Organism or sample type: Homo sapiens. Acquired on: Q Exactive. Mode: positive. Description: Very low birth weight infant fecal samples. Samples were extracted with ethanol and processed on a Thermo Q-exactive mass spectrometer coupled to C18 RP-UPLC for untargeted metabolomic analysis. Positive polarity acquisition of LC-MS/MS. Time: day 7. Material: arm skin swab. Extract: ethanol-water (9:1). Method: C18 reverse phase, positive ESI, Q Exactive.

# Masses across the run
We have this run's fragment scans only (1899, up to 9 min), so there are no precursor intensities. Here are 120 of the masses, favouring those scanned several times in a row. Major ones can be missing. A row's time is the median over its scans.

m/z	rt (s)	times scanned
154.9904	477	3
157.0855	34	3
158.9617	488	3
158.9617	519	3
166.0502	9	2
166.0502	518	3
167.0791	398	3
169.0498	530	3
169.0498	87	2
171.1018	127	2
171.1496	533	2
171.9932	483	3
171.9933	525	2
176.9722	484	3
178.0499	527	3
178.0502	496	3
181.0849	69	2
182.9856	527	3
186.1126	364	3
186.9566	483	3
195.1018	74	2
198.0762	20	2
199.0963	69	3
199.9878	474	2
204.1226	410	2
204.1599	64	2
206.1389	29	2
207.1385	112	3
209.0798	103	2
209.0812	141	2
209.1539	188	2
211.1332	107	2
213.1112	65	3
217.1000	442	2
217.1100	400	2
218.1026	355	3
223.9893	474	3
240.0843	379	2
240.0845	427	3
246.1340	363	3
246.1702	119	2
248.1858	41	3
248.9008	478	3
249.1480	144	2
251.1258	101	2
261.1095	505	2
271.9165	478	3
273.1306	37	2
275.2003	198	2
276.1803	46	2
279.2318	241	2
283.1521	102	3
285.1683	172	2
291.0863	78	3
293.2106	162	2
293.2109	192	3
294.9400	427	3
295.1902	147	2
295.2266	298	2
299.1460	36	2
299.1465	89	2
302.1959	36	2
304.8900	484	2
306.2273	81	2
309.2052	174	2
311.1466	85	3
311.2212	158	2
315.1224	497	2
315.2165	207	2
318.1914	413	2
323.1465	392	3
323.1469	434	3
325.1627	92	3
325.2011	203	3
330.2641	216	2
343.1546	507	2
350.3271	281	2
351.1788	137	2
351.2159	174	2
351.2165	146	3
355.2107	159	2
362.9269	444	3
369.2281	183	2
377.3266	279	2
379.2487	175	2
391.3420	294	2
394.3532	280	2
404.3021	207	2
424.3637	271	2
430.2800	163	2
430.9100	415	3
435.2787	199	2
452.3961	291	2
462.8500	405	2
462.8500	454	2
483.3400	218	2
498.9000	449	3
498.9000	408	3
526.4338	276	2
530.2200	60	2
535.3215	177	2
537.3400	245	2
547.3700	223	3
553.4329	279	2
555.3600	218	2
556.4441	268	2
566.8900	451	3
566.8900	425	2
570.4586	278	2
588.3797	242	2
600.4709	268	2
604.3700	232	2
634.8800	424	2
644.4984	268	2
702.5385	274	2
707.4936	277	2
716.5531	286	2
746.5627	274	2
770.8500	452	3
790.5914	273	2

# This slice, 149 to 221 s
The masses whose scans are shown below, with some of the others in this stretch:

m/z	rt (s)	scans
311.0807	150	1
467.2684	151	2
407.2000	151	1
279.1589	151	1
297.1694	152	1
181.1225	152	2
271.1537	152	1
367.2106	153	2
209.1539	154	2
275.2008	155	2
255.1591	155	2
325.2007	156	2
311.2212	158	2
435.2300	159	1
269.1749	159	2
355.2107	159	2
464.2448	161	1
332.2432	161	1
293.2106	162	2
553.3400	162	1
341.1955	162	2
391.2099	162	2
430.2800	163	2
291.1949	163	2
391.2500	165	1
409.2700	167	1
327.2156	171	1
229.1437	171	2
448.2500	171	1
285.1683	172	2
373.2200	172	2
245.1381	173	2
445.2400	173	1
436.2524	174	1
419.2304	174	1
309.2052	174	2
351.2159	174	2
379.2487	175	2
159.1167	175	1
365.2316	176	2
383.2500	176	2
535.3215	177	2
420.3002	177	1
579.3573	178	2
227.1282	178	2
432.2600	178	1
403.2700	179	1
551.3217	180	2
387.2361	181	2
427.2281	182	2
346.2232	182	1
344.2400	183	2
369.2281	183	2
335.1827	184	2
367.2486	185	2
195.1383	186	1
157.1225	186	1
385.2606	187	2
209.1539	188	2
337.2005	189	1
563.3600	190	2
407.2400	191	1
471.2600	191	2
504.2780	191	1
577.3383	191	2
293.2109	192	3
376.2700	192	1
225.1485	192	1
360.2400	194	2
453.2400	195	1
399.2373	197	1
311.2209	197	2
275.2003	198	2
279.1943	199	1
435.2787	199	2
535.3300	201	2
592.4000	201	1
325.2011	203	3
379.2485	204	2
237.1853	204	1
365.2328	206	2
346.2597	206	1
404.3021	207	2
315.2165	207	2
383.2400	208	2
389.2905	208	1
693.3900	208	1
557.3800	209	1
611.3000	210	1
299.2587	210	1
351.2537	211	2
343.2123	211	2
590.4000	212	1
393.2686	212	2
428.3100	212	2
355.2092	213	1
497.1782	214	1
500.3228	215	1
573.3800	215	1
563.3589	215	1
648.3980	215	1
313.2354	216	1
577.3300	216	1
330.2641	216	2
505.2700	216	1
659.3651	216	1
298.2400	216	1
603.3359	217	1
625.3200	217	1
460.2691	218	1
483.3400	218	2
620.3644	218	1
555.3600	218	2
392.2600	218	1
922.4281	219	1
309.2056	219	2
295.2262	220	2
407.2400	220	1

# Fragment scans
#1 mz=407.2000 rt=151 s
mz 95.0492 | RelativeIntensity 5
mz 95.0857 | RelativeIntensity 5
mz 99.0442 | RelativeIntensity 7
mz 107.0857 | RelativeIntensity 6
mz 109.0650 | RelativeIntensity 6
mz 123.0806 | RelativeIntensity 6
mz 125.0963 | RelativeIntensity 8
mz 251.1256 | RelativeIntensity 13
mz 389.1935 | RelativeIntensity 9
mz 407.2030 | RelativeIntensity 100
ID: C20H32NaO7+; most likely C20H32O7 as [M+Na]+. No structure assigned.
Peak assignments: 95.0492 C6H7O+; 95.0857 C7H11+; 99.0442 C5H7O2+; 107.0857 C8H11+; 109.0650 C7H9O+; 251.1256 C12H20NaO4+; 389.1935 C20H30NaO6+ (H2O lost); 407.2030 C20H32NaO7+ precursor

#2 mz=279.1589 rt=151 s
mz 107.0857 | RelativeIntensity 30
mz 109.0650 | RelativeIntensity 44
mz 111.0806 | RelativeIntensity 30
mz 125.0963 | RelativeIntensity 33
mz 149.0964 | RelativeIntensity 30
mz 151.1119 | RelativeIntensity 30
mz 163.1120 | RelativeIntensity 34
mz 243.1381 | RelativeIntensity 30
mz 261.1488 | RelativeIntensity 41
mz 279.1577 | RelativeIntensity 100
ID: Ion formula C16H23O4+; adduct and structure open.
Peak assignments: 107.0857 C8H11+; 109.0650 C7H9O+; 111.0806 C7H11O+; 151.1119 C10H15O+; 163.1120 C11H15O+; 243.1381 C16H19O2+ (2 H2O lost); 261.1488 C16H21O3+ (H2O lost); 279.1577 C16H23O4+ precursor

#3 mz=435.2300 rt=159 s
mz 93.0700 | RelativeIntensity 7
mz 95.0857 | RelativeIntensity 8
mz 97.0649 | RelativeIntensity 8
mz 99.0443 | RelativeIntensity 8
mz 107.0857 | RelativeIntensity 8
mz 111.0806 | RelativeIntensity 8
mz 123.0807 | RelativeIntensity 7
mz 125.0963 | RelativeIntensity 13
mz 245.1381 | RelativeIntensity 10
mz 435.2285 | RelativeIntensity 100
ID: Ion formula C26H36KO3+; adduct and structure open. This ion alone may not settle the call.
Peak assignments: 93.0700 C7H9+; 95.0857 C7H11+; 97.0649 C6H9O+; 99.0443 C5H7O2+; 107.0857 C8H11+; 111.0806 C7H11O+; 435.2285 C26H36KO3+ precursor

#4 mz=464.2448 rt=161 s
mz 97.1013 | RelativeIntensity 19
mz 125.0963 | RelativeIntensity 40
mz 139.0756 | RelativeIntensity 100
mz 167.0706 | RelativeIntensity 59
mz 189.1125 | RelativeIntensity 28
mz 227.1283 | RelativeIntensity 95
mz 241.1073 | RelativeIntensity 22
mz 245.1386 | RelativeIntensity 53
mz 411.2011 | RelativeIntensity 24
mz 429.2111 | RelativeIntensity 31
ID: Tentative composition C21H38NO10+. This scan alone may not settle the call.
Peak assignments: 97.1013 C7H13+; 139.0756 C8H11O2+; 167.0706 C9H11O3+; 189.1125 C9H17O4+; 227.1283 C12H19O4+; 241.1073 C12H17O5+; 245.1386 C12H21O5+; 411.2011 C21H31O8+ (2 H2O + NH3 lost); 429.2111 C21H33O9+ (H2O + NH3 lost)

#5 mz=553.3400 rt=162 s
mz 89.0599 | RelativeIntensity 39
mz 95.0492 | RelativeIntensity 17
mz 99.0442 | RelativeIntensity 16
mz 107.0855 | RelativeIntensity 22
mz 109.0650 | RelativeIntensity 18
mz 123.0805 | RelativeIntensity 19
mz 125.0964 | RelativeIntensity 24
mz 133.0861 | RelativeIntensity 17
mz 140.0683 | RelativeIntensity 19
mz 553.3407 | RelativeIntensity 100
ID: Small ions: 89.0599 C4H9O2+. Commonly read as 89.0599 (polyethylene glycol unit), though other structures fit.

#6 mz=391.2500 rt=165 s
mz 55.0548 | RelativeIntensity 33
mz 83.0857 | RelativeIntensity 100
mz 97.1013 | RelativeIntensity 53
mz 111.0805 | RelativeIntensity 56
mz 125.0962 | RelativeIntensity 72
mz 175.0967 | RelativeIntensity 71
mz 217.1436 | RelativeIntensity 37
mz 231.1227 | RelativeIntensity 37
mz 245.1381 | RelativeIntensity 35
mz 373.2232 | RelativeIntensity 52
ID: Ranked ion formulas (unconfirmed): C24H31N4O+ 0.59; C23H35O5+ 0.29; C20H39O5S+ 0.11. Top candidate: [M+H]+ of C24H30N4O. Under C24H31N4O+: assigned ions: 245.1381 C13H17N4O+, 231.1227 C12H15N4O+, 217.1436 C12H17N4+, 175.0967 C9H11N4+, 111.0805 C7H11O+, 97.1013 C7H13+, 83.0857 C6H11+, 55.0548 C4H7+.

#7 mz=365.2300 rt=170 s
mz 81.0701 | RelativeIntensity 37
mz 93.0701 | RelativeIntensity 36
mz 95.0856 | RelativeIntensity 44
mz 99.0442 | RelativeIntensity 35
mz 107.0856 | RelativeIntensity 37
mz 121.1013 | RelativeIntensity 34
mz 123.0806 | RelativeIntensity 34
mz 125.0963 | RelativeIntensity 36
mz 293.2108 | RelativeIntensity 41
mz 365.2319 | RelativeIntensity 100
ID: Tentative composition C21H33O5+.
Peak assignments: 81.0701 C6H9+; 93.0701 C7H9+; 95.0856 C7H11+; 99.0442 C5H7O2+; 107.0856 C8H11+; 293.2108 C18H29O3+ (C3H4O2 lost); 365.2319 C21H33O5+ precursor

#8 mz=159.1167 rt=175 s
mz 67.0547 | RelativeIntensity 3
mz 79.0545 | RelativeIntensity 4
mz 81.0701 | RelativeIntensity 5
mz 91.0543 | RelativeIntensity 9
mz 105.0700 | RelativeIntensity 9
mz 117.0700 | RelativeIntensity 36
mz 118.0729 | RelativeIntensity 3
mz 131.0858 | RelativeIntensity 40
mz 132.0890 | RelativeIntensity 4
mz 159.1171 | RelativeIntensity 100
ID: Ion formula C12H15+; adduct and structure open.
Peak assignments: 67.0547 C5H7+ (C7H8 lost); 79.0545 C6H7+ (C6H8 lost); 81.0701 C6H9+ (C6H6 lost); 91.0543 C7H7+ (C5H8 lost); 105.0700 C8H9+ (C4H6 lost); 117.0700 C9H9+ (C3H6 lost); 131.0858 C10H11+ (C2H4 lost); 159.1171 C12H15+ precursor

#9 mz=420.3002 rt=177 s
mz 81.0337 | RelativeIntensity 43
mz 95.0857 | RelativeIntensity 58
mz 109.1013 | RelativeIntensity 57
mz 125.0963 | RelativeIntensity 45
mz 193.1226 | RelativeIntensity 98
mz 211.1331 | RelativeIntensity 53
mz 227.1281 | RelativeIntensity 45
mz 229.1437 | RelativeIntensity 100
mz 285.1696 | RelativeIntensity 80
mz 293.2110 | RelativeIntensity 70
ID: C21H42NO7+; most likely C21H38O7 as [M+NH4]+. No structure assigned. Class: Fatty Acyls.
Peak assignments: 81.0337 C5H5O+; 95.0857 C7H11+; 109.1013 C8H13+; 193.1226 C12H17O2+; 211.1331 C12H19O3+; 227.1281 C12H19O4+; 229.1437 C12H21O4+; 293.2110 C18H29O3+

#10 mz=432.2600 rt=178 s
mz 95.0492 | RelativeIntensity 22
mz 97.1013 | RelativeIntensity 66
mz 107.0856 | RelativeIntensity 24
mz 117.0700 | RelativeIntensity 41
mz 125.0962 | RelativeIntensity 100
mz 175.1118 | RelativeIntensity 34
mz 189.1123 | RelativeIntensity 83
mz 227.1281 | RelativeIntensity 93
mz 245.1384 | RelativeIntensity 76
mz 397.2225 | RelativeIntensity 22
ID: C21H38NO8+; most likely C21H34O8 as [M+NH4]+. No structure assigned.
Peak assignments: 95.0492 C6H7O+; 97.1013 C7H13+; 107.0856 C8H11+; 117.0700 C9H9+; 175.1118 C12H15O+; 189.1123 C9H17O4+; 227.1281 C12H19O4+; 245.1384 C12H21O5+; 397.2225 C21H33O7+ (H2O + NH3 lost)

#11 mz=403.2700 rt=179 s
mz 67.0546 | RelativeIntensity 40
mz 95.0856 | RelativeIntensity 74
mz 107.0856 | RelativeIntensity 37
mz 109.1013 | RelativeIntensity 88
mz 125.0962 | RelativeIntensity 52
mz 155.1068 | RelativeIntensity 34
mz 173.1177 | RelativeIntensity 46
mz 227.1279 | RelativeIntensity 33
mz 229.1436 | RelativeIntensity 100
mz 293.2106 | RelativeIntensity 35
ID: C21H39O7+; most likely C21H38O7 as [M+H]+. No structure assigned.
Peak assignments: 67.0546 C5H7+; 95.0856 C7H11+; 107.0856 C8H11+; 109.1013 C8H13+; 155.1068 C9H15O2+; 173.1177 C9H17O3+; 227.1279 C12H19O4+; 229.1436 C12H21O4+; 293.2106 C18H29O3+

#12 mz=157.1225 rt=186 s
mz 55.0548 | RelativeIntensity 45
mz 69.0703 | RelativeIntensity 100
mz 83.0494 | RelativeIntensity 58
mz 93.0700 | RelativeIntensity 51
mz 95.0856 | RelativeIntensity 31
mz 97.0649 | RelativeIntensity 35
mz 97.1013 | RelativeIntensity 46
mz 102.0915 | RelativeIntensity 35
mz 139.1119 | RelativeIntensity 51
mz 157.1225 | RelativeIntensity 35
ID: C9H17O2+; most likely C9H16O2 as [M+H]+. No structure assigned.
Peak assignments: 55.0548 C4H7+; 69.0703 C5H9+ (C4H8O2 lost); 83.0494 C5H7O+ (C4H10O lost); 93.0700 C7H9+; 95.0856 C7H11+ (C2H6O2 lost); 97.0649 C6H9O+ (C3H8O lost); 97.1013 C7H13+ (C2H4O2 lost); 139.1119 C9H15O+ (H2O lost); 157.1225 C9H17O2+ precursor

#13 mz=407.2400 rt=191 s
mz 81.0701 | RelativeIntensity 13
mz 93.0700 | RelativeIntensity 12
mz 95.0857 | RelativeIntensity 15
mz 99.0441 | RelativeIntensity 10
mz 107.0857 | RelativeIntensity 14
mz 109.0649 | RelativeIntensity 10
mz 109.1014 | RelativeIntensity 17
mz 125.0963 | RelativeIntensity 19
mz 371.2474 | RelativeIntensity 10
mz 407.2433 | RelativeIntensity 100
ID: Tentative composition C21H36NaO6+. This ion alone may not settle the call.
Peak assignments: 81.0701 C6H9+; 93.0700 C7H9+; 95.0857 C7H11+; 99.0441 C5H7O2+; 107.0857 C8H11+; 109.0649 C7H9O+; 109.1014 C8H13+; 407.2433 C21H36NaO6+ precursor

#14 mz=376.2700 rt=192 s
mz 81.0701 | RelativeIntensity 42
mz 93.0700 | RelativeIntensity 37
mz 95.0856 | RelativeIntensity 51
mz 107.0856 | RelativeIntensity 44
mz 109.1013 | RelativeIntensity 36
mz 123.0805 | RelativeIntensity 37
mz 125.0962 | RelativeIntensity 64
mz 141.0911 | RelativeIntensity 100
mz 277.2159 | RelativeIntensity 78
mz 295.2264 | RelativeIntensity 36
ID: Ion formula C19H38NO6+; adduct and structure open. This ion alone may not settle the call.
Peak assignments: 81.0701 C6H9+; 93.0700 C7H9+; 95.0856 C7H11+; 107.0856 C8H11+; 109.1013 C8H13+; 141.0911 C8H13O2+; 277.2159 C18H29O2+; 295.2264 C18H31O3+

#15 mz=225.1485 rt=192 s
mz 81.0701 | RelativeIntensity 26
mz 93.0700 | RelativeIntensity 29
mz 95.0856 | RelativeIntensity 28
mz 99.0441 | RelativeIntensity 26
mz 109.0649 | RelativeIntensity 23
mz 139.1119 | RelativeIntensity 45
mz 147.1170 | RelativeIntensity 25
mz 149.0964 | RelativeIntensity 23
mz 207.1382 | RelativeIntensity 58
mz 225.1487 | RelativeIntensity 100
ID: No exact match. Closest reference: 2-(6-hydroxy-6-methyloctyl)-2H-furan-5-one, CCC(C)(O)CCCCCC1C=CC(=O)O1 ([M+H-H2O]+ 209.1536), shifted by +15.9949 (+O). 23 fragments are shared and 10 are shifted. That gives C13H21O3+. The link is tentative.
Peak assignments: 81.0701 C6H9+; 93.0700 C7H9+; 95.0856 C7H11+; 99.0441 C5H7O2+; 109.0649 C7H9O+; 139.1119 C9H15O+ (C4H6O2 lost); 147.1170 C11H15+ (C2H6O3 lost); 207.1382 C13H19O2+ (H2O lost); 225.1487 C13H21O3+ precursor

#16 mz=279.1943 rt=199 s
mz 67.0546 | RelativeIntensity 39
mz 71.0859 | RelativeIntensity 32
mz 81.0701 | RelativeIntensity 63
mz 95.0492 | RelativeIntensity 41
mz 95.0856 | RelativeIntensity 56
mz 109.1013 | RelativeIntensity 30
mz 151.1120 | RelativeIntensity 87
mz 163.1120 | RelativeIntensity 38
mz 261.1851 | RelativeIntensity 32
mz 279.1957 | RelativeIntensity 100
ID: Level 3: related to FA 18:3;O, with -CH4 (-16.0313 Da). 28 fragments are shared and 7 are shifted. So [M+H]+ of C17H26O3. The scaffold is a hypothesis.
Peak assignments: 67.0546 C5H7+; 71.0859 C5H11+; 81.0701 C6H9+; 95.0492 C6H7O+; 95.0856 C7H11+; 109.1013 C8H13+; 151.1120 C10H15O+; 163.1120 C11H15O+; 261.1851 C17H25O2+ (H2O lost); 279.1957 C17H27O3+ precursor

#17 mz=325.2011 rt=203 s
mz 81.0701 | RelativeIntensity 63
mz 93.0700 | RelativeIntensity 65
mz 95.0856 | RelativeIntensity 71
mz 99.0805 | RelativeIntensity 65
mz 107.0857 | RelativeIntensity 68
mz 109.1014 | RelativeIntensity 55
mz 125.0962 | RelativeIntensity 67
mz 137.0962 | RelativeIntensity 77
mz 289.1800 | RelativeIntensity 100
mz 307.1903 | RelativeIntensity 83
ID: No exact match. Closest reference: FA 18:3;O2 ([M+H-H2O]+ 293.2111), shifted by +31.9898 (+O2). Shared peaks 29, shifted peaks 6. Ion formula C18H29O5+. The formula is firmer than the structure.
Peak assignments: 81.0701 C6H9+; 93.0700 C7H9+; 95.0856 C7H11+; 107.0857 C8H11+; 109.1014 C8H13+; 137.0962 C9H13O+; 307.1903 C18H27O4+ (H2O lost)

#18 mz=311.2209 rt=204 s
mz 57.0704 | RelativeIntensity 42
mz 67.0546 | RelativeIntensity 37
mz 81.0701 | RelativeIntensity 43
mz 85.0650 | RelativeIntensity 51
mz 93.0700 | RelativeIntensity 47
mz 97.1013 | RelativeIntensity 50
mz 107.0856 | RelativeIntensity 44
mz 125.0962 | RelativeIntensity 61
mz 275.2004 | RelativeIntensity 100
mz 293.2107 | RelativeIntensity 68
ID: Ion formula C18H31O4+; adduct and structure open. Class: Fatty Acyls.
Peak assignments: 57.0704 C4H9+; 67.0546 C5H7+; 81.0701 C6H9+; 85.0650 C5H9O+; 93.0700 C7H9+; 97.1013 C7H13+; 107.0856 C8H11+; 275.2004 C18H27O2+ (2 H2O lost); 293.2107 C18H29O3+ (H2O lost)

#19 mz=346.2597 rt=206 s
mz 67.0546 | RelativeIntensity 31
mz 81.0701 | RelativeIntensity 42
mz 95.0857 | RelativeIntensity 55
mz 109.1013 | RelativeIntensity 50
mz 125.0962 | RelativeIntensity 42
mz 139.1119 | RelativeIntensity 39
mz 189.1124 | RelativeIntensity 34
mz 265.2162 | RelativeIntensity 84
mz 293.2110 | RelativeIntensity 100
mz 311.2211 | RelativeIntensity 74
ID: C18H36NO5+; most likely C18H32O5 as [M+NH4]+. No structure assigned. Class: Fatty Acyls.
Peak assignments: 67.0546 C5H7+; 81.0701 C6H9+; 95.0857 C7H11+; 109.1013 C8H13+; 139.1119 C9H15O+; 189.1124 C9H17O4+; 265.2162 C17H29O2+; 293.2110 C18H29O3+ (2 H2O + NH3 lost); 311.2211 C18H31O4+ (H2O + NH3 lost)

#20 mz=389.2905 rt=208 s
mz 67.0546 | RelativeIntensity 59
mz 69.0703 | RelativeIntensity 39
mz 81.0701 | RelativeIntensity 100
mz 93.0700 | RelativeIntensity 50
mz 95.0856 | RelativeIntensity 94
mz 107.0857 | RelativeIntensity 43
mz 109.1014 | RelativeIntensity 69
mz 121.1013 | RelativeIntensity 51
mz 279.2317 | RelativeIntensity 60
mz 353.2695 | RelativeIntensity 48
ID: C21H41O6+; most likely C21H40O6 as [M+H]+. No structure assigned. Class: Fatty Acyls.
Peak assignments: 67.0546 C5H7+; 69.0703 C5H9+; 81.0701 C6H9+; 93.0700 C7H9+; 95.0856 C7H11+; 107.0857 C8H11+; 109.1014 C8H13+; 279.2317 C18H31O2+; 353.2695 C21H37O4+ (2 H2O lost)

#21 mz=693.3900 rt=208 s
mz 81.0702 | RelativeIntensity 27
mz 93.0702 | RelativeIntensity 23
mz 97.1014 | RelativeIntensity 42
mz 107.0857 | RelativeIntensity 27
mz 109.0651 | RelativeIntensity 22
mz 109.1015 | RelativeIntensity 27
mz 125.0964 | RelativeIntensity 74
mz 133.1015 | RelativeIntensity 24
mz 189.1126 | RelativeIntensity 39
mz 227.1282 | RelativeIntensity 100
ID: Small ions: 109.1015 C8H13+, 107.0857 C8H11+, 97.1014 C7H13+, 93.0702 C7H9+, 81.0702 C6H9+.

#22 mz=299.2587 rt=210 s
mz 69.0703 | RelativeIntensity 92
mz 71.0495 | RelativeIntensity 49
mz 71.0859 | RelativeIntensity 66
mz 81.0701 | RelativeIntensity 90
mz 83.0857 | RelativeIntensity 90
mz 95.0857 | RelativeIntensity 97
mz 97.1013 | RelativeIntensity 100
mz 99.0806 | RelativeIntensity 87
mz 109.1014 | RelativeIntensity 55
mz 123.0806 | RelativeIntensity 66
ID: Level 3: related to FA 18:2, with +H2O (+18.0106 Da). (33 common, 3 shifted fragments) That gives C18H35O3+. Likely change: water added: a hydrated form, or a less dehydrated ion of the same compound. Treat the relationship as a lead only.
Peak assignments: 69.0703 C5H9+; 71.0859 C5H11+; 81.0701 C6H9+; 83.0857 C6H11+; 95.0857 C7H11+; 97.1013 C7H13+; 99.0806 C6H11O+; 109.1014 C8H13+

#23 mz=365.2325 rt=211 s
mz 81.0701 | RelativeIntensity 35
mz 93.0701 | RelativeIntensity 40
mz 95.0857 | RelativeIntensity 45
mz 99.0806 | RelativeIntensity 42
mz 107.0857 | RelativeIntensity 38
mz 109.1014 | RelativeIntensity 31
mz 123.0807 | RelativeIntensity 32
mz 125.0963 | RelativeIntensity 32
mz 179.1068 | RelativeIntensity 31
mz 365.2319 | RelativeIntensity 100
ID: Tentative composition C21H33O5+.
Peak assignments: 81.0701 C6H9+; 93.0701 C7H9+; 95.0857 C7H11+; 99.0806 C6H11O+; 107.0857 C8H11+; 109.1014 C8H13+; 179.1068 C11H15O2+; 365.2319 C21H33O5+ precursor

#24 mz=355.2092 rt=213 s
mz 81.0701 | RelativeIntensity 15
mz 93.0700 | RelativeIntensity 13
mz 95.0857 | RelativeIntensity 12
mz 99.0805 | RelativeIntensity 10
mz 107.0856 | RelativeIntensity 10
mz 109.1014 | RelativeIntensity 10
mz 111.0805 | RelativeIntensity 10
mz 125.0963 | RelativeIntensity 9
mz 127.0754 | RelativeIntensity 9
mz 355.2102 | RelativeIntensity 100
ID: Tentative composition C19H31O6+. This ion alone may not settle the call.
Peak assignments: 81.0701 C6H9+; 93.0700 C7H9+; 95.0857 C7H11+; 99.0805 C6H11O+; 107.0856 C8H11+; 109.1014 C8H13+; 111.0805 C7H11O+; 127.0754 C7H11O2+; 355.2102 C19H31O6+ precursor

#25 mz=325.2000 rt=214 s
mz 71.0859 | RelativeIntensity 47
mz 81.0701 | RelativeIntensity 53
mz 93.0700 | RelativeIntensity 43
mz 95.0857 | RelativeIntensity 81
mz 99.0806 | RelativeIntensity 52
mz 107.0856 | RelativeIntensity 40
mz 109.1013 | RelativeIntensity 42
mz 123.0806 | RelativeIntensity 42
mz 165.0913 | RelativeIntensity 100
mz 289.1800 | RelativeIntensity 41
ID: Tentative composition C18H29O5+. This scan alone may not settle the call.
Peak assignments: 71.0859 C5H11+; 81.0701 C6H9+; 93.0700 C7H9+; 95.0857 C7H11+; 99.0806 C6H11O+; 107.0856 C8H11+; 109.1013 C8H13+; 165.0913 C10H13O2+; 289.1800 C18H25O3+ (2 H2O lost)

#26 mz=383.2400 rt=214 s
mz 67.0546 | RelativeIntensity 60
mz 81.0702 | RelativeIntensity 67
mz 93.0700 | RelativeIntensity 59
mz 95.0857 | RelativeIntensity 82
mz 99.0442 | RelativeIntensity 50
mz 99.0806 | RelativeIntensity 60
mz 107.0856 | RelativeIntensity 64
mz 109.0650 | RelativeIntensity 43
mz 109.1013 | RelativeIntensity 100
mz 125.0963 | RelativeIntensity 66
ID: Tentative composition C21H35O6+.
Peak assignments: 67.0546 C5H7+; 81.0702 C6H9+; 93.0700 C7H9+; 95.0857 C7H11+; 99.0442 C5H7O2+; 99.0806 C6H11O+; 107.0856 C8H11+; 109.0650 C7H9O+; 109.1013 C8H13+

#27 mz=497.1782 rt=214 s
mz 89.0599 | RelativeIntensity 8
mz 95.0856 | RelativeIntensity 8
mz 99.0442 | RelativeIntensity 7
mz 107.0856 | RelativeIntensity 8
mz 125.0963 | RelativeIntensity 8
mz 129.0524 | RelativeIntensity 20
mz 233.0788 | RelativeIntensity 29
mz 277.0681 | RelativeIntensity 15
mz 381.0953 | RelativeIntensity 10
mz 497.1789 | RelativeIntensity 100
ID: C25H30NaO9+; most likely C25H30O9 as [M+Na]+. No structure assigned. This scan alone may not settle the call.
Peak assignments: 89.0599 C4H9O2+; 95.0856 C7H11+; 99.0442 C5H7O2+; 107.0856 C8H11+; 129.0524 C4H10NaO3+; 233.0788 C11H14NaO4+; 277.0681 C12H14NaO6+; 381.0953 C19H18NaO7+; 497.1789 C25H30NaO9+ precursor

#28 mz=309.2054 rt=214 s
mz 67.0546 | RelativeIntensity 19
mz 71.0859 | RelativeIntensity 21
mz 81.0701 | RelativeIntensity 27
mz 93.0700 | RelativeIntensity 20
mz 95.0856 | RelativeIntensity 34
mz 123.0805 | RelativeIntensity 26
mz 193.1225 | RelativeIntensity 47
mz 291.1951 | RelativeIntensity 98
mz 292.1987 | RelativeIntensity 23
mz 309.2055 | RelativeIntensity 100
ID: A weak lead: FA 18:4;O2, C18H28O4, [M+H]+.
Peak assignments: 67.0546 C5H7+; 71.0859 C5H11+; 81.0701 C6H9+; 93.0700 C7H9+; 95.0856 C7H11+; 193.1225 C12H17O2+; 291.1951 C18H27O3+ (H2O lost); 309.2055 C18H29O4+ precursor

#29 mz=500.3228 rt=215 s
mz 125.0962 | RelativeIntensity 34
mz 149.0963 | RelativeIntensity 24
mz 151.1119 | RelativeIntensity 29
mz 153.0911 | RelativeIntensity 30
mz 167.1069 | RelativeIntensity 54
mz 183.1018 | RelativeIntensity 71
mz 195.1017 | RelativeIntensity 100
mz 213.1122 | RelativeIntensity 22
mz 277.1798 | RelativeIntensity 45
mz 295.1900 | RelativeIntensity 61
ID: C26H46NO8+; most likely C26H42O8 as [M+NH4]+. No structure assigned. This scan alone may not settle the call.
Peak assignments: 151.1119 C10H15O+; 153.0911 C9H13O2+; 167.1069 C10H15O2+; 183.1018 C10H15O3+; 195.1017 C11H15O3+; 213.1122 C11H17O4+; 277.1798 C17H25O3+; 295.1900 C17H27O4+

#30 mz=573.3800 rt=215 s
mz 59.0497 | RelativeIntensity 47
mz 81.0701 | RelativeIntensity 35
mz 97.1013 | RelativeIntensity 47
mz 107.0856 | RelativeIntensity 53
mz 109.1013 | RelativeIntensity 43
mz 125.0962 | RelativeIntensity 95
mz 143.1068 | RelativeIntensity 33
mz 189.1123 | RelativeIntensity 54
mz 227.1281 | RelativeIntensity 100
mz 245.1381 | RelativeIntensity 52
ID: Tentative composition C30H54NO9+. What was isolated is the M+1 isotope of that ion.

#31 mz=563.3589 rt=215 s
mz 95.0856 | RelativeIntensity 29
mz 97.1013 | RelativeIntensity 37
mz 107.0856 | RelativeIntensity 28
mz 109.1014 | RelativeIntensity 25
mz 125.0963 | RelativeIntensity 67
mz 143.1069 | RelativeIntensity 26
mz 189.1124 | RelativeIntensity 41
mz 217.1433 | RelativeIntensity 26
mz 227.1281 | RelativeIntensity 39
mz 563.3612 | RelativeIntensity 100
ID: Small ions: 109.1014 C8H13+, 97.1013 C7H13+. Ranked ion formulas (unconfirmed): C32H51O8+ 0.21.

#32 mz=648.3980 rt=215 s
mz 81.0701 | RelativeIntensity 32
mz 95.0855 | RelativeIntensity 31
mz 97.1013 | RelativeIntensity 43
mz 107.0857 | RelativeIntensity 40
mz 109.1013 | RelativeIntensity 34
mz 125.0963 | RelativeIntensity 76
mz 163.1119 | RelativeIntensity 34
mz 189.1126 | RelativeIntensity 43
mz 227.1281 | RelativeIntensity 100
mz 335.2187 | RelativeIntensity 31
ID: C32H58NO12+; most likely C32H54O12 as [M+NH4]+. No structure assigned. This scan alone may not settle the call.
Peak assignments: 81.0701 C6H9+; 95.0855 C7H11+; 97.1013 C7H13+; 107.0857 C8H11+; 109.1013 C8H13+; 163.1119 C11H15O+; 189.1126 C9H17O4+; 227.1281 C12H19O4+

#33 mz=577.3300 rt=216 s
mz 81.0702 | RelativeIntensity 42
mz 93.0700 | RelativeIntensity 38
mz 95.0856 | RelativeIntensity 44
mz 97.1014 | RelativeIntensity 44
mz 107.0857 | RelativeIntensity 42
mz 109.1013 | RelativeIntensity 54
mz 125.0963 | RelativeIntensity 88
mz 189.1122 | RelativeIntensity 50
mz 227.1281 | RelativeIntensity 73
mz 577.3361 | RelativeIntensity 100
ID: C30H50NaO9+; most likely C30H50O9 as [M+Na]+. No structure assigned. This ion alone may not settle the call.
Peak assignments: 81.0702 C6H9+; 93.0700 C7H9+; 95.0856 C7H11+; 97.1014 C7H13+; 107.0857 C8H11+; 109.1013 C8H13+; 189.1122 C9H17O4+; 227.1281 C12H19O4+; 577.3361 C30H50NaO9+ precursor

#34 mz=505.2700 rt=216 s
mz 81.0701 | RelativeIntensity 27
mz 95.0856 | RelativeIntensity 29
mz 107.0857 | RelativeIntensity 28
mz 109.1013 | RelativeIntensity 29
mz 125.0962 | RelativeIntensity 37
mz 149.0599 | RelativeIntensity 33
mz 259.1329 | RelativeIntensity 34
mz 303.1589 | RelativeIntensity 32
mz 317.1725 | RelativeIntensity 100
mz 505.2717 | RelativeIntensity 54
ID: Small ions: 107.0857 C8H11+, 81.0701 C6H9+.

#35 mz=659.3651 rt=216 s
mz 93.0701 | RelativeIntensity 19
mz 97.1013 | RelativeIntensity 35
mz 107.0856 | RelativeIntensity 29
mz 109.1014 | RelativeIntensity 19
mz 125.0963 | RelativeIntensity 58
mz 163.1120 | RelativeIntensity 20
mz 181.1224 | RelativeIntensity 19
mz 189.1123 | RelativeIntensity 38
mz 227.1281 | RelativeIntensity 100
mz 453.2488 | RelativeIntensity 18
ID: Small ions: 109.1014 C8H13+, 97.1013 C7H13+, 93.0701 C7H9+. Ranked ion formulas (unconfirmed): C33H55O13+ 0.13.

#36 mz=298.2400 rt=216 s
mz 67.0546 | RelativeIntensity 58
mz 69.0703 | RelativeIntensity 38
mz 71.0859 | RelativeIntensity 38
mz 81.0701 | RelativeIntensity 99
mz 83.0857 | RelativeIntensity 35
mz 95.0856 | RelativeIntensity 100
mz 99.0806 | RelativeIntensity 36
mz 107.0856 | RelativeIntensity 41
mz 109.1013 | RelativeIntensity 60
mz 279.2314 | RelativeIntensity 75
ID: Small ions: 83.0857 C6H11+, 81.0701 C6H9+, 71.0859 C5H11+, 69.0703 C5H9+, 67.0546 C5H7+.

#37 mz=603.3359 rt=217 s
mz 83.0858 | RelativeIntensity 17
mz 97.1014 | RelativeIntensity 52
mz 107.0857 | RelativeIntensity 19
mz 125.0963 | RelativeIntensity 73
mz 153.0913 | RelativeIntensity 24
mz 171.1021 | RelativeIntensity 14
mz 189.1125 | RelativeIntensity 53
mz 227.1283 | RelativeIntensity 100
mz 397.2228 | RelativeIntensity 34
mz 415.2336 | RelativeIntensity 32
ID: Tentative composition C30H51O12+.
Peak assignments: 83.0858 C6H11+; 97.1014 C7H13+; 107.0857 C8H11+; 153.0913 C9H13O2+; 171.1021 C9H15O3+; 189.1125 C9H17O4+; 227.1283 C12H19O4+; 397.2228 C21H33O7+; 415.2336 C21H35O8+

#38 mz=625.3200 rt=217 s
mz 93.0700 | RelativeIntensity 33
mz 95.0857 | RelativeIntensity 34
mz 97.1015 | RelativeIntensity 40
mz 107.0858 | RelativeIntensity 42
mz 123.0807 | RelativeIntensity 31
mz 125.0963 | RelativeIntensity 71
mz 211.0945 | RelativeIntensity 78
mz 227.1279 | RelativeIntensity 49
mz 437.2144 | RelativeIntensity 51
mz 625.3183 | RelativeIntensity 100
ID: Tentative composition C30H50NaO12+.
Peak assignments: 93.0700 C7H9+; 95.0857 C7H11+; 97.1015 C7H13+; 107.0858 C8H11+; 211.0945 C9H16NaO4+; 625.3183 C30H50NaO12+ precursor

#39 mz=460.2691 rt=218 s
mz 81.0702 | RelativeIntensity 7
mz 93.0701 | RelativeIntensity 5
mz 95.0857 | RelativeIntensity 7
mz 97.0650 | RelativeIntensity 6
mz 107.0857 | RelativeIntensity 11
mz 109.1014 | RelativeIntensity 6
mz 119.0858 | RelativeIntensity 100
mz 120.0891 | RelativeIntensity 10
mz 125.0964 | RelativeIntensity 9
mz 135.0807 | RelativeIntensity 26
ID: Level 4: C25H35N5O2 | [M+Na]+.
Peak assignments: 81.0702 C6H9+; 93.0701 C7H9+; 95.0857 C7H11+; 97.0650 C6H9O+; 107.0857 C8H11+; 109.1014 C8H13+; 119.0858 C9H11+

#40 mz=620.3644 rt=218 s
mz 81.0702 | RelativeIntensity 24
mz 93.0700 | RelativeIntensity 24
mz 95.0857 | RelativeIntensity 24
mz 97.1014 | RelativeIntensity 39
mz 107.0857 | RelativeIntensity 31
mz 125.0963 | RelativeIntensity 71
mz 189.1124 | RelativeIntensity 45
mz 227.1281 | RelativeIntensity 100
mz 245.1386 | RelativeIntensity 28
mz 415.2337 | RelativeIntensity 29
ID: Tentative composition C30H54NO12+.
Peak assignments: 81.0702 C6H9+; 93.0700 C7H9+; 95.0857 C7H11+; 97.1014 C7H13+; 107.0857 C8H11+; 189.1124 C9H17O4+; 227.1281 C12H19O4+; 245.1386 C12H21O5+; 415.2337 C21H35O8+

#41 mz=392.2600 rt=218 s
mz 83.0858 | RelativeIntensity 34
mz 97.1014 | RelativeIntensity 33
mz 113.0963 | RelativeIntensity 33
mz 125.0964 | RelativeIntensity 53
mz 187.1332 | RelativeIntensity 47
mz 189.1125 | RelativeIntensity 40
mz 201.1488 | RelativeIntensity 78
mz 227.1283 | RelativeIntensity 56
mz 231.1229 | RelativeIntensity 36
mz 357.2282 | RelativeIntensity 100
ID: Small ions: 97.1014 C7H13+, 83.0858 C6H11+.

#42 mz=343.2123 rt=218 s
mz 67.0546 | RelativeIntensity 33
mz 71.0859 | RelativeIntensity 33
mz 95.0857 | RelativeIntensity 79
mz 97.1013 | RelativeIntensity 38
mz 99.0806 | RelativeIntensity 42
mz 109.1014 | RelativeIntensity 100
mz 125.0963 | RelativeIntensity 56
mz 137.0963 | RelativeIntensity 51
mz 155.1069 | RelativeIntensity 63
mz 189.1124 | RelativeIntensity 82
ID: C18H31O6+; most likely C18H30O6 as [M+H]+. No structure assigned.
Peak assignments: 67.0546 C5H7+; 71.0859 C5H11+; 95.0857 C7H11+; 97.1013 C7H13+; 99.0806 C6H11O+; 109.1014 C8H13+; 137.0963 C9H13O+; 155.1069 C9H15O2+; 189.1124 C9H17O4+

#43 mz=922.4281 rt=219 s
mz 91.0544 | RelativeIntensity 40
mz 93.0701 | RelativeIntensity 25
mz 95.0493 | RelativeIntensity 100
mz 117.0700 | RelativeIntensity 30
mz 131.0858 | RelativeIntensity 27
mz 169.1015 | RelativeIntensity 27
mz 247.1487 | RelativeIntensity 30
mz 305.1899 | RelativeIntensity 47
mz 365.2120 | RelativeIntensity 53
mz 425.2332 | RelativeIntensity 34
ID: Small ions: 131.0858 C10H11+, 93.0701 C7H9+, 91.0544 C7H7+. Commonly read as 91.0544 (benzyl or tropylium), though other structures fit.

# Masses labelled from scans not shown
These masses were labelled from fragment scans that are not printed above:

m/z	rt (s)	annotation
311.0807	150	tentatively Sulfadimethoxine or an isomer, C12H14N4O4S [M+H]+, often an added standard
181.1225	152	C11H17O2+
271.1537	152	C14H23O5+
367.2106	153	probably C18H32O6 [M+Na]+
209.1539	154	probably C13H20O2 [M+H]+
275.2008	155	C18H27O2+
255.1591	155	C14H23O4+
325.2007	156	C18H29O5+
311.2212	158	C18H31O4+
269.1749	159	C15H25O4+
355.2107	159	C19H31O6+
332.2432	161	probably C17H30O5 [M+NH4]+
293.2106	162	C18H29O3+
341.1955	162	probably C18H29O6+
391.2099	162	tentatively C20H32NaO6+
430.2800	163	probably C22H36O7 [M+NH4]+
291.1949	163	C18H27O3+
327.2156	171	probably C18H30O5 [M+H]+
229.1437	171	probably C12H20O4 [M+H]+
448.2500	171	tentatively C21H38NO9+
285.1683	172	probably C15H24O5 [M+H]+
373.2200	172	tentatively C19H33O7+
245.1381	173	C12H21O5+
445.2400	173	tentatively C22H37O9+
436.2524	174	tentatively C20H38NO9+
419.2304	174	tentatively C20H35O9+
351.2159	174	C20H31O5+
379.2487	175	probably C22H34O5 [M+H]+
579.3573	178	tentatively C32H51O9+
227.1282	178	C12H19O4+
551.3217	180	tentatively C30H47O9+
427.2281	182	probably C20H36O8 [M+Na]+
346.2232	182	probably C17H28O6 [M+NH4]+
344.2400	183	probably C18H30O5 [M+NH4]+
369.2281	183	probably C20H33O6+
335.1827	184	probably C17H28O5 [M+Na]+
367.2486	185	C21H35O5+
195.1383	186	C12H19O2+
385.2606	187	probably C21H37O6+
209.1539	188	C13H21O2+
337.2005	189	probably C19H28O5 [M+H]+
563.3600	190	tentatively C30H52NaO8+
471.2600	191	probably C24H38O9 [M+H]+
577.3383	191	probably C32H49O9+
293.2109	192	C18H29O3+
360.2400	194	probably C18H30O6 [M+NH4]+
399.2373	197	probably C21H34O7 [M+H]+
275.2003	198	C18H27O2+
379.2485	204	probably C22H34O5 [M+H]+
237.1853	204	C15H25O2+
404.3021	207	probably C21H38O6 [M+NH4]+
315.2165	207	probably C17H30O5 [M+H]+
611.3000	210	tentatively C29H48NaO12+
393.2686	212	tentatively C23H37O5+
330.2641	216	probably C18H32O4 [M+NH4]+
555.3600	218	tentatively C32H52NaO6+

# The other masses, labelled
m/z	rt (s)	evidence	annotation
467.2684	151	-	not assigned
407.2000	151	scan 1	probably C20H32O7 [M+Na]+
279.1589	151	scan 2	C16H23O4+
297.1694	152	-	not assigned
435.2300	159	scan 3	probably C26H36KO3+
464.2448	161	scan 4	tentatively C21H38NO10+
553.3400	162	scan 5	not assigned
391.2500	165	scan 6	not assigned
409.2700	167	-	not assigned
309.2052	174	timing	probably [M+H-H2O]+ of the molecule that gives 327.2156 (C18H30O5)
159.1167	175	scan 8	C12H15+
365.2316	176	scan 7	tentatively C21H33O5+
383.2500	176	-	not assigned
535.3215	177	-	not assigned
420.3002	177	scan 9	probably C21H38O7 [M+NH4]+
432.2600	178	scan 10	probably C21H34O8 [M+NH4]+
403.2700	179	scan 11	probably C21H38O7 [M+H]+
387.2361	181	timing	probably [M+H-H2O]+ of the molecule that gives 427.2281 (C20H36O8)
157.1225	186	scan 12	probably C9H16O2 [M+H]+
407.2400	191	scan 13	tentatively C21H36NaO6+
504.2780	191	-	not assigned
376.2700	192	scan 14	probably C19H38NO6+
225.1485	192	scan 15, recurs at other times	C13H21O3+ (perhaps background, or a peak's tail)
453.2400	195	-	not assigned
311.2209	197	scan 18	C18H31O4+
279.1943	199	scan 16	probably C17H26O3 [M+H]+
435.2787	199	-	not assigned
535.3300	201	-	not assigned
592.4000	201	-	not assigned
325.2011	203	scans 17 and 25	C18H29O5+
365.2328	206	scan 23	tentatively C21H33O5+
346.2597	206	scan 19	probably C18H32O5 [M+NH4]+
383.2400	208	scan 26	tentatively C21H35O6+
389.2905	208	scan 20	probably C21H40O6 [M+H]+
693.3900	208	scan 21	not assigned
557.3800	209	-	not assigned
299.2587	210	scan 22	C18H35O3+
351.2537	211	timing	probably [M+H-2H2O]+ of the molecule that gives 404.3021 (C21H38O6)
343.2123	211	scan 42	probably C18H30O6 [M+H]+
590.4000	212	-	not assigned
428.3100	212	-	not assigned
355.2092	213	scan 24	tentatively C19H31O6+
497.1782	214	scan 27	probably C25H30O9 [M+Na]+
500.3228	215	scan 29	probably C26H42O8 [M+NH4]+
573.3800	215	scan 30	perhaps an isotope peak of C30H54NO9+
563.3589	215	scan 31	not assigned
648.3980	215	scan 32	probably C32H54O12 [M+NH4]+
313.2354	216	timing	probably [M+H]+ of the molecule that gives 330.2641 (C18H32O4)
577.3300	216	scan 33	probably C30H50O9 [M+Na]+
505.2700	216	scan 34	not assigned
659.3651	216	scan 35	not assigned
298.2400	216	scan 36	not assigned
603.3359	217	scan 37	tentatively C30H51O12+
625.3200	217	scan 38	tentatively C30H50NaO12+
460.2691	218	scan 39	probably C25H35N5O2 [M+Na]+
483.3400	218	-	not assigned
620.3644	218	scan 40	tentatively C30H54NO12+
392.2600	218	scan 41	not assigned
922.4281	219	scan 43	not assigned
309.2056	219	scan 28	tentatively FA 18:4;O2, C18H28O4 [M+H]+
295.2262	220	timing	probably [M+H-H2O]+ of the molecule that gives 330.2641 (C18H32O4)
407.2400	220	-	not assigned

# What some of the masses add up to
- At 171 s, 2 masses probably come from one molecule, C18H30O5: 327.2156 [M+H]+ and 309.2052 [M+H-H2O]+.
- At 182 s, 2 masses probably come from one molecule, C20H36O8: 427.2281 [M+Na]+ and 387.2361 [M+H-H2O]+.
- At 207 s, 2 masses probably come from one molecule, C21H38O6: 404.3021 [M+NH4]+ and 351.2537 [M+H-2H2O]+.
- At 216 s, 3 masses probably come from one molecule, C18H32O4: 330.2641 [M+NH4]+, 313.2354 [M+H]+ and 295.2262 [M+H-H2O]+.